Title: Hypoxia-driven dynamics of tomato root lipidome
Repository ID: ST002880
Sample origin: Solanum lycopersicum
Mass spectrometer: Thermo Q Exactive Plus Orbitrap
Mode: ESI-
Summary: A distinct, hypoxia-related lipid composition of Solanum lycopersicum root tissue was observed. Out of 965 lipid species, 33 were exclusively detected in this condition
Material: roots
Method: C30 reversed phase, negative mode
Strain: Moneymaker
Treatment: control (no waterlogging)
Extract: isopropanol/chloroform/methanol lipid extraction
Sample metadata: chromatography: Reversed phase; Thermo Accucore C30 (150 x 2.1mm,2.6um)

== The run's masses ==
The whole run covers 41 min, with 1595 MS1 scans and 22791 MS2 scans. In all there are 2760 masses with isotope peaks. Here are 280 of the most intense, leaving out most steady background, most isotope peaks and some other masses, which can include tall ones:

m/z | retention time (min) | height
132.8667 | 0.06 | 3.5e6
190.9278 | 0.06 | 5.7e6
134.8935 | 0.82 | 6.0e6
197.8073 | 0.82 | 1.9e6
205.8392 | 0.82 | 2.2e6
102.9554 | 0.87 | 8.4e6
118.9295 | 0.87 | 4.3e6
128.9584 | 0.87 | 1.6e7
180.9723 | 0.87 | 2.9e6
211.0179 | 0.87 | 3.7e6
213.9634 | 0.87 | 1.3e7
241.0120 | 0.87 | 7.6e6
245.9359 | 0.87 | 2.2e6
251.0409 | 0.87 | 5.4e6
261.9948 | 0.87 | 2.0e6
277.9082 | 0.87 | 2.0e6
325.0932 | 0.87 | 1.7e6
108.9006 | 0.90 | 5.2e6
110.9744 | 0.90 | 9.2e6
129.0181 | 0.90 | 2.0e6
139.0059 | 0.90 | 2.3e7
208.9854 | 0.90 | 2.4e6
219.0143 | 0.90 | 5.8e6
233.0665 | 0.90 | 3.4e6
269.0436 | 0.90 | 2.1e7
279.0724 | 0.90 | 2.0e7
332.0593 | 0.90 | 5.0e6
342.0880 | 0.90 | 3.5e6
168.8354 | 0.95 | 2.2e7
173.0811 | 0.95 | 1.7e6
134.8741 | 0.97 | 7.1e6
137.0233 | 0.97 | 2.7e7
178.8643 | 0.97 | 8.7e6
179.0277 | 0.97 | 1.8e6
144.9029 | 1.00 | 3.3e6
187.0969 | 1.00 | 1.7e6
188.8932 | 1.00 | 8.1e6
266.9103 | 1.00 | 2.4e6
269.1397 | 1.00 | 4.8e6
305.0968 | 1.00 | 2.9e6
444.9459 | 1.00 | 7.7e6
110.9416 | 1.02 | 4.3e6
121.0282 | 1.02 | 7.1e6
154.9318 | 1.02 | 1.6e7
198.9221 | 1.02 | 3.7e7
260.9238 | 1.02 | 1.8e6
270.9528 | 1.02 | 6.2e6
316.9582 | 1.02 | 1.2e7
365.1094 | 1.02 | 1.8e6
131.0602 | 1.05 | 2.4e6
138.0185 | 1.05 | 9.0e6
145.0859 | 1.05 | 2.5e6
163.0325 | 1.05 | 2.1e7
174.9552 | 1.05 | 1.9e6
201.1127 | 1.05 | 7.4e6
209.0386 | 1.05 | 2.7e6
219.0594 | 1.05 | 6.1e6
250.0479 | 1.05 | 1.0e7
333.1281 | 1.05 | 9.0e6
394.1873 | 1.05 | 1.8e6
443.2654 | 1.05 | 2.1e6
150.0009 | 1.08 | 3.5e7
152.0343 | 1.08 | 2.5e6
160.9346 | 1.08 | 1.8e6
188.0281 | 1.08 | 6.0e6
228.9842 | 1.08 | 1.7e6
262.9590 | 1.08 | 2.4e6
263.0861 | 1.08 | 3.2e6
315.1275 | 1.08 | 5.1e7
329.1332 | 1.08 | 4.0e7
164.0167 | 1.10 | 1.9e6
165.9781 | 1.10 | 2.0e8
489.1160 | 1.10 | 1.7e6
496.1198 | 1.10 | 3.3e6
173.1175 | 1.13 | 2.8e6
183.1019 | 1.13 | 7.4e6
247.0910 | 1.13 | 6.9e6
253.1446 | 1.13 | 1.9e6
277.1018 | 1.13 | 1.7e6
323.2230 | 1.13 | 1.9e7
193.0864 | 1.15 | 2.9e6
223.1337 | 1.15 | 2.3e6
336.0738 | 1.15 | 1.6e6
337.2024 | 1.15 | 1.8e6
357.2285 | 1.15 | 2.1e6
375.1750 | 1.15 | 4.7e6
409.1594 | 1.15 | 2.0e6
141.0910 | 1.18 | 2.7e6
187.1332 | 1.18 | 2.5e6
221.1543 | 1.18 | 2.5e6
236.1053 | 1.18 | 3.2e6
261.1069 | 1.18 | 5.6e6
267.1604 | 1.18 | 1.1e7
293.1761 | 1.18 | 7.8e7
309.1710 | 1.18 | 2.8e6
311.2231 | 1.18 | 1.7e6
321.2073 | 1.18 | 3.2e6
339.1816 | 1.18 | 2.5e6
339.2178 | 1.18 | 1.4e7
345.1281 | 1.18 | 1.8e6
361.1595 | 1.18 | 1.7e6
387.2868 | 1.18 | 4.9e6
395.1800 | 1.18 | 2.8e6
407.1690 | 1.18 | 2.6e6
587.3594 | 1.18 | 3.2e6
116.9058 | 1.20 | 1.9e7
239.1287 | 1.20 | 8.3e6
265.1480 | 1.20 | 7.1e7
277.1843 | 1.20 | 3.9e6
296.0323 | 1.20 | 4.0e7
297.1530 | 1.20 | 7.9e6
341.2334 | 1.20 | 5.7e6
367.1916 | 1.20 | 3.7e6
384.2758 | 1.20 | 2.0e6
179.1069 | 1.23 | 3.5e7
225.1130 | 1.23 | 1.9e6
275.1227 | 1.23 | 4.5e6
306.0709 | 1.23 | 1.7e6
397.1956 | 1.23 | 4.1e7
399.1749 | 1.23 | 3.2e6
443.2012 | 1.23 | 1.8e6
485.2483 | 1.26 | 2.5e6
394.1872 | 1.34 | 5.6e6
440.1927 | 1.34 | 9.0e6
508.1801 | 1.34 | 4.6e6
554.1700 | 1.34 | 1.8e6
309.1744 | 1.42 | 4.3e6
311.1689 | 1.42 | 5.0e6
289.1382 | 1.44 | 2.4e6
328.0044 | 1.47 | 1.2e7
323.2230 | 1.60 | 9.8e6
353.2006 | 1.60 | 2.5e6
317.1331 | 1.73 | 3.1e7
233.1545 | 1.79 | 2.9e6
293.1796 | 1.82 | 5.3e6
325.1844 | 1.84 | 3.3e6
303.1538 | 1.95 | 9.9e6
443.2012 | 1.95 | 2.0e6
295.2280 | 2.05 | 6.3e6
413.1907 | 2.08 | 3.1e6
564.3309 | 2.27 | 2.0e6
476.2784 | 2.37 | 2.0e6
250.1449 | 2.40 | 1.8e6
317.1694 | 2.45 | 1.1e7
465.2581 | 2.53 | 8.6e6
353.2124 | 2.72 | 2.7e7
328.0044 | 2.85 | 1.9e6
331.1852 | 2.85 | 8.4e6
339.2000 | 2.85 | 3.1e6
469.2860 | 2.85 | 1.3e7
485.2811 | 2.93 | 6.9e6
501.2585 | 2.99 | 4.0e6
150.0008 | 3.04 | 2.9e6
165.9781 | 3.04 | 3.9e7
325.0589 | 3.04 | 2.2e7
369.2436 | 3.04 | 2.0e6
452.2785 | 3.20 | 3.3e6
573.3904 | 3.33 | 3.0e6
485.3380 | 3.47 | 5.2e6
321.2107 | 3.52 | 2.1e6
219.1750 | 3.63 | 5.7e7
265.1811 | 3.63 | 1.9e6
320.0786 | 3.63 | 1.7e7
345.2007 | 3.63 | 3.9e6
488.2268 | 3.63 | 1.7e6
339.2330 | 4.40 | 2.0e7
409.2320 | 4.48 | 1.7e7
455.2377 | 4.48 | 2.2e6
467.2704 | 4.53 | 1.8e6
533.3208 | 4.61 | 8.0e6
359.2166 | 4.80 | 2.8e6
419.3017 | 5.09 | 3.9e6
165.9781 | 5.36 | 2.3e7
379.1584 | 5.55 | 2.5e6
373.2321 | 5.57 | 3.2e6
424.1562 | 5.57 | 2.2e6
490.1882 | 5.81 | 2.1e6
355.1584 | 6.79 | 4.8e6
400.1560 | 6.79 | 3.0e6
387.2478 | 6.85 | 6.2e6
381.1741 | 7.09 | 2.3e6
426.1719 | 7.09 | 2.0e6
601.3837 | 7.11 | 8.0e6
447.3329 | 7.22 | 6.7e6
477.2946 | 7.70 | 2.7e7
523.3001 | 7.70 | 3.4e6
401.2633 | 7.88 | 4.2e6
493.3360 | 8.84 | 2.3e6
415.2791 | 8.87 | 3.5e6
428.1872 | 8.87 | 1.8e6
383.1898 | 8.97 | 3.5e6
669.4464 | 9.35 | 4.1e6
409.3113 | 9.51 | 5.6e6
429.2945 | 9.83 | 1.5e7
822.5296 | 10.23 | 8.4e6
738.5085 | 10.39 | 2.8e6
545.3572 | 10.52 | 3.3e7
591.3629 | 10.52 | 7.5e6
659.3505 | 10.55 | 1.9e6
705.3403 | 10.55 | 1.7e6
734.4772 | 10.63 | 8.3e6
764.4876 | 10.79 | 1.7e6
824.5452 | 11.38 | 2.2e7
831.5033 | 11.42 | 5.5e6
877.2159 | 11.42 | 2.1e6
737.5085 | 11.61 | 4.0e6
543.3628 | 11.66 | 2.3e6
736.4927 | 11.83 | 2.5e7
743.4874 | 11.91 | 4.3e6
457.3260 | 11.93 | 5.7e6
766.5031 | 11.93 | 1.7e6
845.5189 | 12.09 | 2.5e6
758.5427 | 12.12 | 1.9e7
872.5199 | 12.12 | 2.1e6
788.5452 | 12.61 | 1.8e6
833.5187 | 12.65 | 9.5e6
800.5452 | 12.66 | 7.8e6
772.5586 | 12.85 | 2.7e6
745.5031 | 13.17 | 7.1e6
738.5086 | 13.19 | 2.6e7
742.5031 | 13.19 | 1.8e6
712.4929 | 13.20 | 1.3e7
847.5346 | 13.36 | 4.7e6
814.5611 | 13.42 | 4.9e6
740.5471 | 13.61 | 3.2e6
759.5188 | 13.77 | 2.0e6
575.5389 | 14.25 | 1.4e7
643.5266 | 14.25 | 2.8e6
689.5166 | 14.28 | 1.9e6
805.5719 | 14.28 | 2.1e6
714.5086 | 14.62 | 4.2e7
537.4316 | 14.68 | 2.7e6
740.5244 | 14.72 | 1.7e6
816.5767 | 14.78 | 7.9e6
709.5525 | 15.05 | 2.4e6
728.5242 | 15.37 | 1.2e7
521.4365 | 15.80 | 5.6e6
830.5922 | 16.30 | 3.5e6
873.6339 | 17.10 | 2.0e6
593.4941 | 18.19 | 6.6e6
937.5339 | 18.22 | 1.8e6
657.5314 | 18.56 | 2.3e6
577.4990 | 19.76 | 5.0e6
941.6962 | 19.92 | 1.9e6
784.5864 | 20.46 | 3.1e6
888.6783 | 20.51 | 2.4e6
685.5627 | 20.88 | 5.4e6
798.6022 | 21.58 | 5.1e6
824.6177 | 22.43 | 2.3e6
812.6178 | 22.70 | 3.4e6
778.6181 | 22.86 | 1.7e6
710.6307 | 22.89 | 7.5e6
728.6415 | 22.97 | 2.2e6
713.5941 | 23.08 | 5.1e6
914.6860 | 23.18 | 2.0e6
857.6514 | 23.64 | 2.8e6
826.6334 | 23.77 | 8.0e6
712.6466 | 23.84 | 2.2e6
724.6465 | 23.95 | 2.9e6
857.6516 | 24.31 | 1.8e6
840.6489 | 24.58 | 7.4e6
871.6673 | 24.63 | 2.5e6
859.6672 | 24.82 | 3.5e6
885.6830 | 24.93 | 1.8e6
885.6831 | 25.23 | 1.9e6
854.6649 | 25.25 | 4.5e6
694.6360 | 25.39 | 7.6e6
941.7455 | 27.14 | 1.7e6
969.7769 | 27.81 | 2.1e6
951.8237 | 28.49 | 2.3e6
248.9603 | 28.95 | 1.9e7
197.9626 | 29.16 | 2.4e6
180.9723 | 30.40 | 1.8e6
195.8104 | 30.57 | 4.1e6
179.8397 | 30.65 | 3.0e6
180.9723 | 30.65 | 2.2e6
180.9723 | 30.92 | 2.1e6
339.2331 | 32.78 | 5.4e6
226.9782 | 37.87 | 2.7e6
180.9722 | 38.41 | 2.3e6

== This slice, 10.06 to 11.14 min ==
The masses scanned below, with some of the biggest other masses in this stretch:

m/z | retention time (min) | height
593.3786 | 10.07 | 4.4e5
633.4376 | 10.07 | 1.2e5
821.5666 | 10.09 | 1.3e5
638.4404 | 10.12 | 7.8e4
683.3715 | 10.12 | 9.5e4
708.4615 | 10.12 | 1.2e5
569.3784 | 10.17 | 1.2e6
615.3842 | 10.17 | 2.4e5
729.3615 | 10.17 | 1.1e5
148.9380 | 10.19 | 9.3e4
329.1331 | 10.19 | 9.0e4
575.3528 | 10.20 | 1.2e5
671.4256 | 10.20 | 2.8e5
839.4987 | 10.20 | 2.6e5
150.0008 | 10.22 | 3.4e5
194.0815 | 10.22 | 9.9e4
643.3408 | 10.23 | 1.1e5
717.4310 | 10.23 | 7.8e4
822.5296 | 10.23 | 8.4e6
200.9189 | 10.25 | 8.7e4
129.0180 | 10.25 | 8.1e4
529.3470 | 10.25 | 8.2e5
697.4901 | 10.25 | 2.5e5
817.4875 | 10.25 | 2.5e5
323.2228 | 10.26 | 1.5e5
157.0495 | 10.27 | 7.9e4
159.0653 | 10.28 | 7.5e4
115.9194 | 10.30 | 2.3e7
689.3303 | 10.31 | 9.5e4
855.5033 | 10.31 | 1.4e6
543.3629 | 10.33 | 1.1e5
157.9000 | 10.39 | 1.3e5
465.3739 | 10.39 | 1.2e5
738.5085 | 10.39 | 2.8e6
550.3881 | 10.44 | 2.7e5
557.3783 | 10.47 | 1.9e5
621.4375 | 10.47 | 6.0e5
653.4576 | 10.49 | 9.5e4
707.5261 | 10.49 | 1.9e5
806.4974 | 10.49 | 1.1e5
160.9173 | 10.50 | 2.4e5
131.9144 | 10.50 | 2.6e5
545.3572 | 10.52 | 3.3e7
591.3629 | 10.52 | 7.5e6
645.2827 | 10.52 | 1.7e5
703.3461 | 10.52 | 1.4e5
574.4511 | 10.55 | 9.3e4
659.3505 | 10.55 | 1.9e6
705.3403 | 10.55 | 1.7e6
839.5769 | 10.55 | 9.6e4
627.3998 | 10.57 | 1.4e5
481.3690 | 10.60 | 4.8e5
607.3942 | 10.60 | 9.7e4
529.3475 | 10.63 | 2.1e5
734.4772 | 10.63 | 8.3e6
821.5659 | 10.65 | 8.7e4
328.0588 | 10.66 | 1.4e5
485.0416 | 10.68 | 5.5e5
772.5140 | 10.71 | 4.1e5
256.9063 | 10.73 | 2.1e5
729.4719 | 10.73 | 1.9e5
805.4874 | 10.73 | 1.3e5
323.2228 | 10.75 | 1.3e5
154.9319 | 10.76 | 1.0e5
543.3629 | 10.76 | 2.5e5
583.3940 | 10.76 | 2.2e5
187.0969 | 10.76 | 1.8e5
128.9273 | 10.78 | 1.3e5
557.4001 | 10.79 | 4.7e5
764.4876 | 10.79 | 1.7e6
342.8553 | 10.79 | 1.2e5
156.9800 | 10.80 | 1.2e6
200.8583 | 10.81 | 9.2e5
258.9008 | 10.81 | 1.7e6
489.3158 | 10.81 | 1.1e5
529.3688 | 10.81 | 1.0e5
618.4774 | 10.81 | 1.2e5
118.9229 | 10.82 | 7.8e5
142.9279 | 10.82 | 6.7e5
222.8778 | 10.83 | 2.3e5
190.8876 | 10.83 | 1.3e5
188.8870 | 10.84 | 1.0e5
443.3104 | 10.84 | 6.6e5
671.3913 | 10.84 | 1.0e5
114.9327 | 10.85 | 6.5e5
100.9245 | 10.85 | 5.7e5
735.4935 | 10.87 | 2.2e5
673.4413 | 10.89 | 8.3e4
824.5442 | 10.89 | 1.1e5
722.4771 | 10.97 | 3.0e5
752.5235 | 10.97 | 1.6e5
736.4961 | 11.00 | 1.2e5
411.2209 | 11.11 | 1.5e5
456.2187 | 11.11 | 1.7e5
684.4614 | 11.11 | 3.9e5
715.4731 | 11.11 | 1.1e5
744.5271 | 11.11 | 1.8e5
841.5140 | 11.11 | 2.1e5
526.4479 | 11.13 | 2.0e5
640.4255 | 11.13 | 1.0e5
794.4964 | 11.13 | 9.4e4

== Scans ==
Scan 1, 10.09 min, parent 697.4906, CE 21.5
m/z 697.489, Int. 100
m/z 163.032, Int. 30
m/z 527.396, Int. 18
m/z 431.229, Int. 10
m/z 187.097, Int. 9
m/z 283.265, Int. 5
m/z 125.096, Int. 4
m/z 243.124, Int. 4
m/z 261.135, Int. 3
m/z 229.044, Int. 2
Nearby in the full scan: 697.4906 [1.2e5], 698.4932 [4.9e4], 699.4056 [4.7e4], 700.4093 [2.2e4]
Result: Composition C39H69O10-; not identified further. (p = 0.95) Likely class: Glycerolipids. A better scan would help confirm this.

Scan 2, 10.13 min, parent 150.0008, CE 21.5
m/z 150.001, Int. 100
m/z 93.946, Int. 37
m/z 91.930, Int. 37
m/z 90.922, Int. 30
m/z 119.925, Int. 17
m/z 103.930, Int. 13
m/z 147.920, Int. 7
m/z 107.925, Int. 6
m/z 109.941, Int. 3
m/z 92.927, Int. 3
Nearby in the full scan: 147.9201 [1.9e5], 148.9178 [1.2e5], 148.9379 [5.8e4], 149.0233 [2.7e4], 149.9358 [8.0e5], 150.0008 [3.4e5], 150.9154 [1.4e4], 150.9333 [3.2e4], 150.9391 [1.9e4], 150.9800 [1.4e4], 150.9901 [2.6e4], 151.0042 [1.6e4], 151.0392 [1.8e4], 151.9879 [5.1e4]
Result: Likely inorganic or metal-containing ion. (p = 0.80) The spectrum may be mixed.

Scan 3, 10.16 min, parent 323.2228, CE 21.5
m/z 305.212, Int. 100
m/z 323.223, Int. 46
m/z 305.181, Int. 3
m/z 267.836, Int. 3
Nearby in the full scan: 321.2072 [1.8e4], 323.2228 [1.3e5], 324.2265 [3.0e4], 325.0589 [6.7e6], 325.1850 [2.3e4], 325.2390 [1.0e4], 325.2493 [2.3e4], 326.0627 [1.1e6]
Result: C19H31O4-; most likely C19H32O4 as [M-H]-. No structure assigned. (p = 0.80)

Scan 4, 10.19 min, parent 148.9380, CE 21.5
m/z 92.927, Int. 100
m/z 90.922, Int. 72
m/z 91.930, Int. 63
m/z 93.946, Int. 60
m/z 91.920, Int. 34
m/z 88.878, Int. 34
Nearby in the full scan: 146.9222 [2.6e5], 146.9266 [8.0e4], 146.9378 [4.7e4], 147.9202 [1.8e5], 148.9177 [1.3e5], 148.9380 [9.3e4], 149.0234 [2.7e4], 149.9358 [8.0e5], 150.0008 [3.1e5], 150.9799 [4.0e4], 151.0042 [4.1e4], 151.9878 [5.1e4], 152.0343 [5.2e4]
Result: Likely inorganic or metal-containing ion. (p = 0.80) The spectrum may be mixed.

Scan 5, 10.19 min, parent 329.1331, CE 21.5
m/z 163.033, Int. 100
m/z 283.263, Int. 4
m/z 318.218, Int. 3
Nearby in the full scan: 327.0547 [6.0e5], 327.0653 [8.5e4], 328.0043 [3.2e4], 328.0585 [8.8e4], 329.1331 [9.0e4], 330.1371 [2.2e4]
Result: Ion formula probably C18H21N2O2S-. (p = 0.54)

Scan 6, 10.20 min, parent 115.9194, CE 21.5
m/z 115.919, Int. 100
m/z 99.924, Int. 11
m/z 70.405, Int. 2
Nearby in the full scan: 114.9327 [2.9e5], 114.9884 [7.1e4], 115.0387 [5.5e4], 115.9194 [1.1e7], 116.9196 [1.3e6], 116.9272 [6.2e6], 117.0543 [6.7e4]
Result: Likely inorganic or metal-containing ion. A better scan would help confirm this. (p = 0.78)

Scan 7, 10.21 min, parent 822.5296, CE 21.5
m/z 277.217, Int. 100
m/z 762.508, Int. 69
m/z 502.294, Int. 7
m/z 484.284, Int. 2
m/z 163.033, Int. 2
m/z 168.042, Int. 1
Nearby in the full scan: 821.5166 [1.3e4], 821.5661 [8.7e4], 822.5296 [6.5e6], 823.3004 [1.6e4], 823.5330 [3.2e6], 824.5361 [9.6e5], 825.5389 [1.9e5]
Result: The fragments point to phosphatidylcholine: PC 18:3_18:3, C44H76NO8P, [M+HCOO]-. Chain lengths come from the fragments; sn-positions and double-bond positions are open.

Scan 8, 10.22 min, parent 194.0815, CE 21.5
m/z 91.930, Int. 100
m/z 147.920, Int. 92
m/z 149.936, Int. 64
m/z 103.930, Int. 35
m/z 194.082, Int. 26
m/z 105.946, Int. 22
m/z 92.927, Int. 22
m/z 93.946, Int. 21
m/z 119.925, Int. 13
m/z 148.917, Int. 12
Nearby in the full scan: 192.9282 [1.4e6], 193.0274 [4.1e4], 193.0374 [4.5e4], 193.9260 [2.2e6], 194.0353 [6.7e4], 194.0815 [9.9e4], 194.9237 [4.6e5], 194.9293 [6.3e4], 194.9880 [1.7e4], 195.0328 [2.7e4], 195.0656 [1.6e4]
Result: Likely inorganic or metal-containing ion. (p = 0.80) The spectrum may be mixed.

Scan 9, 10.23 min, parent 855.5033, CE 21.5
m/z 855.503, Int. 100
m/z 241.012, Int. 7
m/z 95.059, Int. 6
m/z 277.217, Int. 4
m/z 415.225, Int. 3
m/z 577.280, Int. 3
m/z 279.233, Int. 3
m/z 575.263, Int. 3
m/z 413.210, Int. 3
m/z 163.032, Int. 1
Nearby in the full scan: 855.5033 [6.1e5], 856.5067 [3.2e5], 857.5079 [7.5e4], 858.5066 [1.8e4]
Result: phosphatidylinositol; PI 18:2_18:3; C45H77O13P; [M-H]-.

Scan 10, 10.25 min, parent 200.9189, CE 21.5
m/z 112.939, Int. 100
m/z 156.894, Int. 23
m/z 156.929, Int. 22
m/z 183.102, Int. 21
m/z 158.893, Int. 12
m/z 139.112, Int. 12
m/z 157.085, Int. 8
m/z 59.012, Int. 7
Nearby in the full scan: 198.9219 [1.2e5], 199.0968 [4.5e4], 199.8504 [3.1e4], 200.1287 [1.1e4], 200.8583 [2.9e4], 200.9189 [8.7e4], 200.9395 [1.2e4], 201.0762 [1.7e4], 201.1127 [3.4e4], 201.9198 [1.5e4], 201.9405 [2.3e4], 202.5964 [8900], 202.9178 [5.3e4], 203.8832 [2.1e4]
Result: Likely inorganic or metal-containing ion. (p = 0.80) The spectrum may be mixed.

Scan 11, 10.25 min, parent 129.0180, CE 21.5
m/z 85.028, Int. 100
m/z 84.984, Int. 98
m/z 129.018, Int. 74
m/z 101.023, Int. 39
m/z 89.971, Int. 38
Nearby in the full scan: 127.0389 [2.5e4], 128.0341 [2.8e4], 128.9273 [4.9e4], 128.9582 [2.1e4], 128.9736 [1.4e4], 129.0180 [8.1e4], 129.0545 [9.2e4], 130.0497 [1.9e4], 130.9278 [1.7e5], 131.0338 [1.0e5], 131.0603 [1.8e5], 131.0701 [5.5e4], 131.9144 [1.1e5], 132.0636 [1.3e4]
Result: Likely inorganic or metal-containing ion. A better scan would help confirm this. (p = 0.78) The spectrum may be mixed.

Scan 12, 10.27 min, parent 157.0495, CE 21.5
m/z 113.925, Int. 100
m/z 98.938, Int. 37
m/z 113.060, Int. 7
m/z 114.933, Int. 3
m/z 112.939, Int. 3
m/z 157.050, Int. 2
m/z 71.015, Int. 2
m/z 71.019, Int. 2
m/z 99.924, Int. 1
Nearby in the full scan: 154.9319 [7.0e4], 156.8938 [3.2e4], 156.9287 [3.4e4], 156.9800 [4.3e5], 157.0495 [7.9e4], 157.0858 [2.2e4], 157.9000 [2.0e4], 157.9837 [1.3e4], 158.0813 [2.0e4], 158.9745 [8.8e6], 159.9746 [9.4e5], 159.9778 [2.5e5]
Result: Likely inorganic or metal-containing ion. (p = 0.80) The spectrum may be mixed.

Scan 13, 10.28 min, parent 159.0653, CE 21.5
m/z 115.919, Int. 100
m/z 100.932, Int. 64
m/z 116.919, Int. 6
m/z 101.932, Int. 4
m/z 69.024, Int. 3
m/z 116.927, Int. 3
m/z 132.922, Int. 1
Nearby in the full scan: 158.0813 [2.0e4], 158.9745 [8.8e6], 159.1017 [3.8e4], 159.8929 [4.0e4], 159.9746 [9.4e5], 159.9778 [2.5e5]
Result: Likely inorganic or metal-containing ion. (p = 0.80) The spectrum may be mixed.

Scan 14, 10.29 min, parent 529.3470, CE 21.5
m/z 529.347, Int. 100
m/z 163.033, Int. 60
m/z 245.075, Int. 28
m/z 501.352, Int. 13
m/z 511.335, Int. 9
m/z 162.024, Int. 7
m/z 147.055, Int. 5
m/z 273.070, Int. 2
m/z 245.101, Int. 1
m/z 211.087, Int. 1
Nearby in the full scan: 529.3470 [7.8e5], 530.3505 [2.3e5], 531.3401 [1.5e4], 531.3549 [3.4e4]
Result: Losses from the precursor: H2O to 511.335, CO to 501.352.

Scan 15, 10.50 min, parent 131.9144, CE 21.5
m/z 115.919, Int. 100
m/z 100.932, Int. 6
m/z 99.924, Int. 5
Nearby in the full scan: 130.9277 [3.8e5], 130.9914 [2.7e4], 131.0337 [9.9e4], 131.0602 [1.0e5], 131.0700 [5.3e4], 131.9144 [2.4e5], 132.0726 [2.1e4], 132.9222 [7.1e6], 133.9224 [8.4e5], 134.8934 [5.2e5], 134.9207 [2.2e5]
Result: Likely inorganic or metal-containing ion. A better scan would help confirm this. (p = 0.78)

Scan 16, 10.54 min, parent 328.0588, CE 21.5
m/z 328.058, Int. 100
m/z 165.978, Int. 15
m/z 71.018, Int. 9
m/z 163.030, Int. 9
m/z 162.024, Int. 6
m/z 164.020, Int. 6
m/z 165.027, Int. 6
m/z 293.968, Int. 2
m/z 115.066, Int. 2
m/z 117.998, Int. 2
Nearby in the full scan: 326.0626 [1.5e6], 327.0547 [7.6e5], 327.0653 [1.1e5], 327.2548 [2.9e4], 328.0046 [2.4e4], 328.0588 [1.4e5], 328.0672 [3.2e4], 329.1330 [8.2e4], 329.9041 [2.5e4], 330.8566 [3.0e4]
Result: Ion formula probably C16H14N3OS2-.

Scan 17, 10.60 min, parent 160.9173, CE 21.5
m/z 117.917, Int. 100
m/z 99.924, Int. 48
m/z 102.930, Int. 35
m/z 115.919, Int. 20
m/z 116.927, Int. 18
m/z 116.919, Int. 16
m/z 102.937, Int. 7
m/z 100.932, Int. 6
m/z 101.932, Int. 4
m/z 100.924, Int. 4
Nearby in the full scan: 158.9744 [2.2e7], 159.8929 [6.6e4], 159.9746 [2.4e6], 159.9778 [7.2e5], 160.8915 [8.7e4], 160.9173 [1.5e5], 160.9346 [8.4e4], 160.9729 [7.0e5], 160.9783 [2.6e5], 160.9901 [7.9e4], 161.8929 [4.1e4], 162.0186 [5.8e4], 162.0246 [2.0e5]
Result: Likely inorganic or metal-containing ion. (p = 0.80) The spectrum may be mixed.

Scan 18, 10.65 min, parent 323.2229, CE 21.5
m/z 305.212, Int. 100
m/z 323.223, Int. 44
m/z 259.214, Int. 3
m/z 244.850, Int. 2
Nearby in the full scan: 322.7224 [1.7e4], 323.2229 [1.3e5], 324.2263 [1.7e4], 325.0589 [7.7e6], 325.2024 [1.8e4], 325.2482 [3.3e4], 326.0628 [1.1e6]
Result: C19H31O4-; most likely C19H32O4 as [M-H]-. No structure assigned. (p = 0.73)

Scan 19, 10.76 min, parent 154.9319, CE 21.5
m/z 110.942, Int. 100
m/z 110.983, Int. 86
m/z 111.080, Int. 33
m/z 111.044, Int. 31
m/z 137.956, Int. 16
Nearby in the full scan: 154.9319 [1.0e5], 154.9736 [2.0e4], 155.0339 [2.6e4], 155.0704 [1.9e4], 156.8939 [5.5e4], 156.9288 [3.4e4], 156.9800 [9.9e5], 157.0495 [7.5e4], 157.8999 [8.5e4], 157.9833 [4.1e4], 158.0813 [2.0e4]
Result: Likely inorganic or metal-containing ion. (p = 0.80)

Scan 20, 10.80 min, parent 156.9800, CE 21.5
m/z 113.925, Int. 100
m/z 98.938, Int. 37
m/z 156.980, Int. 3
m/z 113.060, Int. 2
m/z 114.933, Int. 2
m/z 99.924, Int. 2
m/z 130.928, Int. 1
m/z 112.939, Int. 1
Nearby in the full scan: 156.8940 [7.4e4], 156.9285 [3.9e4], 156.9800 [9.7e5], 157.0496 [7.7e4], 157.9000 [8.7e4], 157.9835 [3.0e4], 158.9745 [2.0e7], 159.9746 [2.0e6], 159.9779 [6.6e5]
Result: Likely inorganic or metal-containing ion. (p = 0.80)

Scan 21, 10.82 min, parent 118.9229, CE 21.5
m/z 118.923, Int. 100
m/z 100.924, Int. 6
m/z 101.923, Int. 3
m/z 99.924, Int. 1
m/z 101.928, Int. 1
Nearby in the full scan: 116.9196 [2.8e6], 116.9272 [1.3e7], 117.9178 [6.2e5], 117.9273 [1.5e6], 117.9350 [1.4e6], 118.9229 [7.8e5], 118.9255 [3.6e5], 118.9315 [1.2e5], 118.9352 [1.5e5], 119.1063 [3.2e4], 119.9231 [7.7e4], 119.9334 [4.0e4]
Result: Likely inorganic or metal-containing ion. (p = 0.80)

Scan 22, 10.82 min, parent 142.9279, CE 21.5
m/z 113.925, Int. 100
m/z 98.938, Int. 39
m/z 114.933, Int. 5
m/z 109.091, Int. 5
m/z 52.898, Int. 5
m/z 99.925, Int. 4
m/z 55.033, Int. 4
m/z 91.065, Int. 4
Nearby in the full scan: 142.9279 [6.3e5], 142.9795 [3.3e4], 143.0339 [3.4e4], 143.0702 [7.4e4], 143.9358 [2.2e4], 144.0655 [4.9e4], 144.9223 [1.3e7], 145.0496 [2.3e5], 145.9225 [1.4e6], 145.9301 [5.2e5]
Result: Likely inorganic or metal-containing ion. (p = 0.80)

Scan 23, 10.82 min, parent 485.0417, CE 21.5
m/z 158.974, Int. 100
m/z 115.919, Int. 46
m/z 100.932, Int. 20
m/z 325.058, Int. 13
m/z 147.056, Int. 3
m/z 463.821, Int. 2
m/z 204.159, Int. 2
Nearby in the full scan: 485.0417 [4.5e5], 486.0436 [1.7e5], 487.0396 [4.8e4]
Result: Likely inorganic or metal-containing ion. (p = 0.80)

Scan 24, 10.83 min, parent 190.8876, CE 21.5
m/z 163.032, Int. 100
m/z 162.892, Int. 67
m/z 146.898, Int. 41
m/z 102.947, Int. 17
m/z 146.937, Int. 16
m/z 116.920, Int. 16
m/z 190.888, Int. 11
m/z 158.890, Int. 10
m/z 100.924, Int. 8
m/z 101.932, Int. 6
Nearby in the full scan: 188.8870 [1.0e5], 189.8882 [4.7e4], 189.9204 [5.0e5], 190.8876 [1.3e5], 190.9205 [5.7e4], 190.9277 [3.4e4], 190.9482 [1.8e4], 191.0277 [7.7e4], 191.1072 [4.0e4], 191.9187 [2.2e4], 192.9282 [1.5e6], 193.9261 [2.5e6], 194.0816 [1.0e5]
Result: Likely inorganic or metal-containing ion. (p = 0.80) The spectrum may be mixed.

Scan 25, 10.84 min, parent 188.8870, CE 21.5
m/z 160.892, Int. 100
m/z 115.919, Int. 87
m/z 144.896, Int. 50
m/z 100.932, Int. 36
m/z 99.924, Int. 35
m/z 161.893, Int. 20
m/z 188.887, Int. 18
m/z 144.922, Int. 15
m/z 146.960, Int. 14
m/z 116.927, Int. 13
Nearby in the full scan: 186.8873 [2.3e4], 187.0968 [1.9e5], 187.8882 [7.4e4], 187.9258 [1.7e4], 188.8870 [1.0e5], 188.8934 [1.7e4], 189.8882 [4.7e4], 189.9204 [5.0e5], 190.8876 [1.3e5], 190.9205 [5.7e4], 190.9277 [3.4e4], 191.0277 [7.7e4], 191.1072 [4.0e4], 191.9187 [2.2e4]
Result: Likely inorganic or metal-containing ion. (p = 0.80)

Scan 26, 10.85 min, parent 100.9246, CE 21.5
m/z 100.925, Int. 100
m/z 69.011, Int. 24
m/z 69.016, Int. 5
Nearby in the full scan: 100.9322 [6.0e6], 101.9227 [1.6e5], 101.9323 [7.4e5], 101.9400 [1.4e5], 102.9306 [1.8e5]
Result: Likely inorganic or metal-containing ion. A better scan would help confirm this. (p = 0.78) The spectrum may be mixed.

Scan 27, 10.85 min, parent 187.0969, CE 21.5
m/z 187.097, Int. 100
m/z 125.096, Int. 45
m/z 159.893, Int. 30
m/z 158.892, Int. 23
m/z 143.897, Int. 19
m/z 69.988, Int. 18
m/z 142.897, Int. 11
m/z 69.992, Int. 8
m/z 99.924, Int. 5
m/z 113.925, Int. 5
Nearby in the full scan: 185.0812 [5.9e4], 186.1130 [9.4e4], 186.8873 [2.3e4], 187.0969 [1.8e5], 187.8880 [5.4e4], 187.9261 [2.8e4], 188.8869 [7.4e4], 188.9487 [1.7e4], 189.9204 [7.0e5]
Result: Likely inorganic or metal-containing ion. (p = 0.80)

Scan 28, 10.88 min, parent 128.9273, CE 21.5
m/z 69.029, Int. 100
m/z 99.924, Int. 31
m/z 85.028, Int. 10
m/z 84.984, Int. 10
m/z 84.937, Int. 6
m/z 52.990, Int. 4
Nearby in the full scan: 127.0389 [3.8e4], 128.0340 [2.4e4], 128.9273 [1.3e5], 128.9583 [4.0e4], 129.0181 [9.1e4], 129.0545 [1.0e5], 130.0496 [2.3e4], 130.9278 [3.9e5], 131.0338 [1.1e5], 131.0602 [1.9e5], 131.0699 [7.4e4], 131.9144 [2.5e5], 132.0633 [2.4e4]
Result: Likely inorganic or metal-containing ion. A better scan would help confirm this. (p = 0.78) The spectrum may be mixed.

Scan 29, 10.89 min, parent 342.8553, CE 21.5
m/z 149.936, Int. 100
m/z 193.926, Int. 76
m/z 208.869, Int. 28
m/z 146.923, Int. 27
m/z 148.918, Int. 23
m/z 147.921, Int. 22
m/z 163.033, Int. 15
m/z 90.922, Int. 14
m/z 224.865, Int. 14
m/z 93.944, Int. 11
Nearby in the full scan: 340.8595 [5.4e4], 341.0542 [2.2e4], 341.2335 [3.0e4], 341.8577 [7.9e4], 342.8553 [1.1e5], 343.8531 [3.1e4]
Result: Likely inorganic or metal-containing ion. (p = 0.80)

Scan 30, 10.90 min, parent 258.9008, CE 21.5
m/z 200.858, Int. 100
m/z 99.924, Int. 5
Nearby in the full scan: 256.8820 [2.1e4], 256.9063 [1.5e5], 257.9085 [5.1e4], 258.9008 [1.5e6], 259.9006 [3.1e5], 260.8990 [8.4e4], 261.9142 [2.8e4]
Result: Likely inorganic or metal-containing ion. A better scan would help confirm this. (p = 0.78)

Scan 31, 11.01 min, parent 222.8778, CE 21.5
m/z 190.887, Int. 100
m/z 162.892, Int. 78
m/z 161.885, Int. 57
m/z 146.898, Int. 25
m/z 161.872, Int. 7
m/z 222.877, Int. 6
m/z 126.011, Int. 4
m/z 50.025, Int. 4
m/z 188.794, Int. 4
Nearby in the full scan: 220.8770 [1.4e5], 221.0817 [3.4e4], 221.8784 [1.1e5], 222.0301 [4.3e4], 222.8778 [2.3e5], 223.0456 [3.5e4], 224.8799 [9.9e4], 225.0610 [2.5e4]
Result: Likely inorganic or metal-containing ion. (p = 0.80)

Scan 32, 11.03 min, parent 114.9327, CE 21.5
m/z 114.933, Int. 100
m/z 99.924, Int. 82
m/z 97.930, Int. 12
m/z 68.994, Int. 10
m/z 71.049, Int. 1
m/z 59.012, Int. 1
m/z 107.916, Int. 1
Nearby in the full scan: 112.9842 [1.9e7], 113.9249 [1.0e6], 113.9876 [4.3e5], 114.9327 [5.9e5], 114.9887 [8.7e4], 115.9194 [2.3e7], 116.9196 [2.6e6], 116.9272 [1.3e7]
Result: Likely inorganic or metal-containing ion. A better scan would help confirm this. (p = 0.78)

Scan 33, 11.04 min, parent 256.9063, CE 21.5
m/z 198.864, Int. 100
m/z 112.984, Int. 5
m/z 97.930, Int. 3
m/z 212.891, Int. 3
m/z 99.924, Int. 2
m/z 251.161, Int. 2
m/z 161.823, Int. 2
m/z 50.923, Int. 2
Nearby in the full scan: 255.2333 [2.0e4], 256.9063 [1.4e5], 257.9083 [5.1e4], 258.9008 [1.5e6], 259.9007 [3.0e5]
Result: Likely inorganic or metal-containing ion. A better scan would help confirm this. (p = 0.78)

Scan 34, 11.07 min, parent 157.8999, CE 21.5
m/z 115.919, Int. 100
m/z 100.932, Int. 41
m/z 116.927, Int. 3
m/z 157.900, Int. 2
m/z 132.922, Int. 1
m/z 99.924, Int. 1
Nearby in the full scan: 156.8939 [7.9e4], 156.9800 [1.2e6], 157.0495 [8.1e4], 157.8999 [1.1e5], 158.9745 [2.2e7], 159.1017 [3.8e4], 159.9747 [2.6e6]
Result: Likely inorganic or metal-containing ion. (p = 0.80)

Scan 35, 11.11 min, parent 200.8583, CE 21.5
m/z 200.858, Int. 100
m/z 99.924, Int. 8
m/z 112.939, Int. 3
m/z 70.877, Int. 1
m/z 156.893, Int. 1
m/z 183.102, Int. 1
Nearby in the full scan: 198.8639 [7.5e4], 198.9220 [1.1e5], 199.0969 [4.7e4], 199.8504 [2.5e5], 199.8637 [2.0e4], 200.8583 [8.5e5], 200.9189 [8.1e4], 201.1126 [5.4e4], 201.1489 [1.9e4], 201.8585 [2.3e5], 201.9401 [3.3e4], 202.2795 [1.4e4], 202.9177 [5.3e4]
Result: Likely inorganic or metal-containing ion. (p = 0.65)

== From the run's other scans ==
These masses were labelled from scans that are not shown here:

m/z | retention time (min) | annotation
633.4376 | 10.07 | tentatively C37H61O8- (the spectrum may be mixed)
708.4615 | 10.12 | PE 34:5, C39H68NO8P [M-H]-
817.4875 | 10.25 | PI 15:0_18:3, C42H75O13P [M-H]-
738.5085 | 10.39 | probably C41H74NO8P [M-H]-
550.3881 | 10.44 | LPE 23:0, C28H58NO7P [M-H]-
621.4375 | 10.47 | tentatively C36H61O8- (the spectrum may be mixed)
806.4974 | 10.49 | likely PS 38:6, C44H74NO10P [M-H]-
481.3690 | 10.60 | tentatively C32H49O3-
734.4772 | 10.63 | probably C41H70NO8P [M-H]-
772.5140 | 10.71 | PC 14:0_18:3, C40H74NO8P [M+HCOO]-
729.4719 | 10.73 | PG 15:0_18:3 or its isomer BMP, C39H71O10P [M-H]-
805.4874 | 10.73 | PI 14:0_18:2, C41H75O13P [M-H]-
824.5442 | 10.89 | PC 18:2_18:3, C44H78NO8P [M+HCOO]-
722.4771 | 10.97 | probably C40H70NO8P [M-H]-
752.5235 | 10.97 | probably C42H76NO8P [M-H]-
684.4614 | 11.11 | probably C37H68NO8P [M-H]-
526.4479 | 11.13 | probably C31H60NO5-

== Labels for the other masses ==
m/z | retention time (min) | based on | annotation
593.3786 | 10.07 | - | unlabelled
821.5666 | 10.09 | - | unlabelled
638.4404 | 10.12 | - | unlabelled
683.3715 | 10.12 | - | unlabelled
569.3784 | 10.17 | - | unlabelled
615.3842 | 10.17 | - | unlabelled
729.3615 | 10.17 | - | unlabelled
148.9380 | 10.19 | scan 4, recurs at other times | probably an inorganic or metal-containing ion (perhaps background, or a peak's tail)
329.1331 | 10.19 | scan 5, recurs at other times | tentatively C18H21N2O2S- (perhaps background, or a peak's tail)
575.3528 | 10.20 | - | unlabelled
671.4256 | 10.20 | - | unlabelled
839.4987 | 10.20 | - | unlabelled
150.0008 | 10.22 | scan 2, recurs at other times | probably an inorganic or metal-containing ion (perhaps background, or a peak's tail)
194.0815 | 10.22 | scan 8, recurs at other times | probably an inorganic or metal-containing ion (perhaps background, or a peak's tail)
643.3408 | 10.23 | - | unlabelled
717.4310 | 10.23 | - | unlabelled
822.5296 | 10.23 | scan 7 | PC 18:3_18:3, C44H76NO8P [M+HCOO]-
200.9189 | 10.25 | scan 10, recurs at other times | probably an inorganic or metal-containing ion (perhaps background, or a peak's tail)
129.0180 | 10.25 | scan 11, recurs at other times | probably an inorganic or metal-containing ion (perhaps background, or a peak's tail)
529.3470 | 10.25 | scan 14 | unlabelled
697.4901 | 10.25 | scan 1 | probably C39H69O10-
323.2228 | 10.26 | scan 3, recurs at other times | probably C19H32O4 [M-H]- (perhaps background, or a peak's tail)
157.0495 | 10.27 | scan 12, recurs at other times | probably an inorganic or metal-containing ion (perhaps background, or a peak's tail)
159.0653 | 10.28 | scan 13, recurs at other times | probably an inorganic or metal-containing ion (perhaps background, or a peak's tail)
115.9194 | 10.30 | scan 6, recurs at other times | probably an inorganic or metal-containing ion (perhaps background, or a peak's tail)
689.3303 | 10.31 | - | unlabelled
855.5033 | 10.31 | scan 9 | PI 18:2_18:3, C45H77O13P [M-H]-
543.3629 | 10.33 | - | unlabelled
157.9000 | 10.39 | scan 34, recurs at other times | probably an inorganic or metal-containing ion (perhaps background, or a peak's tail)
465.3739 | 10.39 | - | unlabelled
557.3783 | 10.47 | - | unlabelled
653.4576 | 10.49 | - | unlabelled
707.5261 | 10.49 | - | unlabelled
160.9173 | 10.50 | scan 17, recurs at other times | probably an inorganic or metal-containing ion (perhaps background, or a peak's tail)
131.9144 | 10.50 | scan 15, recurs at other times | probably an inorganic or metal-containing ion (perhaps background, or a peak's tail)
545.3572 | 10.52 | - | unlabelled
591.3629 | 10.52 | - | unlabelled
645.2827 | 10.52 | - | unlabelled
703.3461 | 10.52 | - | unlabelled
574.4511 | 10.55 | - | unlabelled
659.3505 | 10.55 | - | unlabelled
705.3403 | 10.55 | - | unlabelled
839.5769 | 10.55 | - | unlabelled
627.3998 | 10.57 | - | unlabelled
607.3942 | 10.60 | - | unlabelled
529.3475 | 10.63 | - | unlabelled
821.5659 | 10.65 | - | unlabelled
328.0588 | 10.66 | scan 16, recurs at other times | tentatively C16H14N3OS2- (perhaps background, or a peak's tail)
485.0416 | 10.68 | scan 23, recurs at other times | probably an inorganic or metal-containing ion (perhaps background, or a peak's tail)
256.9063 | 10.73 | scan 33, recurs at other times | probably an inorganic or metal-containing ion (perhaps background, or a peak's tail)
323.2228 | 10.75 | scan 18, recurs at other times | probably C19H32O4 [M-H]- (perhaps background, or a peak's tail)
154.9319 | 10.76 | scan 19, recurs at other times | probably an inorganic or metal-containing ion (perhaps background, or a peak's tail)
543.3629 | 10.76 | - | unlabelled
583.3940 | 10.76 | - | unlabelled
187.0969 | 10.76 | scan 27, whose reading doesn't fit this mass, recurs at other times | unlabelled (perhaps background, or a peak's tail)
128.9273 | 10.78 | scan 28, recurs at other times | probably an inorganic or metal-containing ion (perhaps background, or a peak's tail)
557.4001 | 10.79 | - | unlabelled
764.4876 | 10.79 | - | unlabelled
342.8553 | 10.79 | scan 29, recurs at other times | probably an inorganic or metal-containing ion (perhaps background, or a peak's tail)
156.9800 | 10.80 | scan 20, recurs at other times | probably an inorganic or metal-containing ion (perhaps background, or a peak's tail)
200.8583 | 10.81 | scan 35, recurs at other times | probably an inorganic or metal-containing ion (perhaps background, or a peak's tail)
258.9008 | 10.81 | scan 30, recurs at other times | probably an inorganic or metal-containing ion (perhaps background, or a peak's tail)
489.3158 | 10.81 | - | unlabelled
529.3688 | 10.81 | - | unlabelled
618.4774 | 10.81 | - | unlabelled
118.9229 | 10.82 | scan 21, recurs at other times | probably an inorganic or metal-containing ion (perhaps background, or a peak's tail)
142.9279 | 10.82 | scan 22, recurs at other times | probably an inorganic or metal-containing ion (perhaps background, or a peak's tail)
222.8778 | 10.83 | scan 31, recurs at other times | probably an inorganic or metal-containing ion (perhaps background, or a peak's tail)
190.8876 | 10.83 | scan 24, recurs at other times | probably an inorganic or metal-containing ion (perhaps background, or a peak's tail)
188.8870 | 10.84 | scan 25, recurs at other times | probably an inorganic or metal-containing ion (perhaps background, or a peak's tail)
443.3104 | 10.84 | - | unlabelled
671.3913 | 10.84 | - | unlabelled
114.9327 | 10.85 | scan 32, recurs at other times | probably an inorganic or metal-containing ion (perhaps background, or a peak's tail)
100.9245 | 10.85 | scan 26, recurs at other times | probably an inorganic or metal-containing ion (perhaps background, or a peak's tail)
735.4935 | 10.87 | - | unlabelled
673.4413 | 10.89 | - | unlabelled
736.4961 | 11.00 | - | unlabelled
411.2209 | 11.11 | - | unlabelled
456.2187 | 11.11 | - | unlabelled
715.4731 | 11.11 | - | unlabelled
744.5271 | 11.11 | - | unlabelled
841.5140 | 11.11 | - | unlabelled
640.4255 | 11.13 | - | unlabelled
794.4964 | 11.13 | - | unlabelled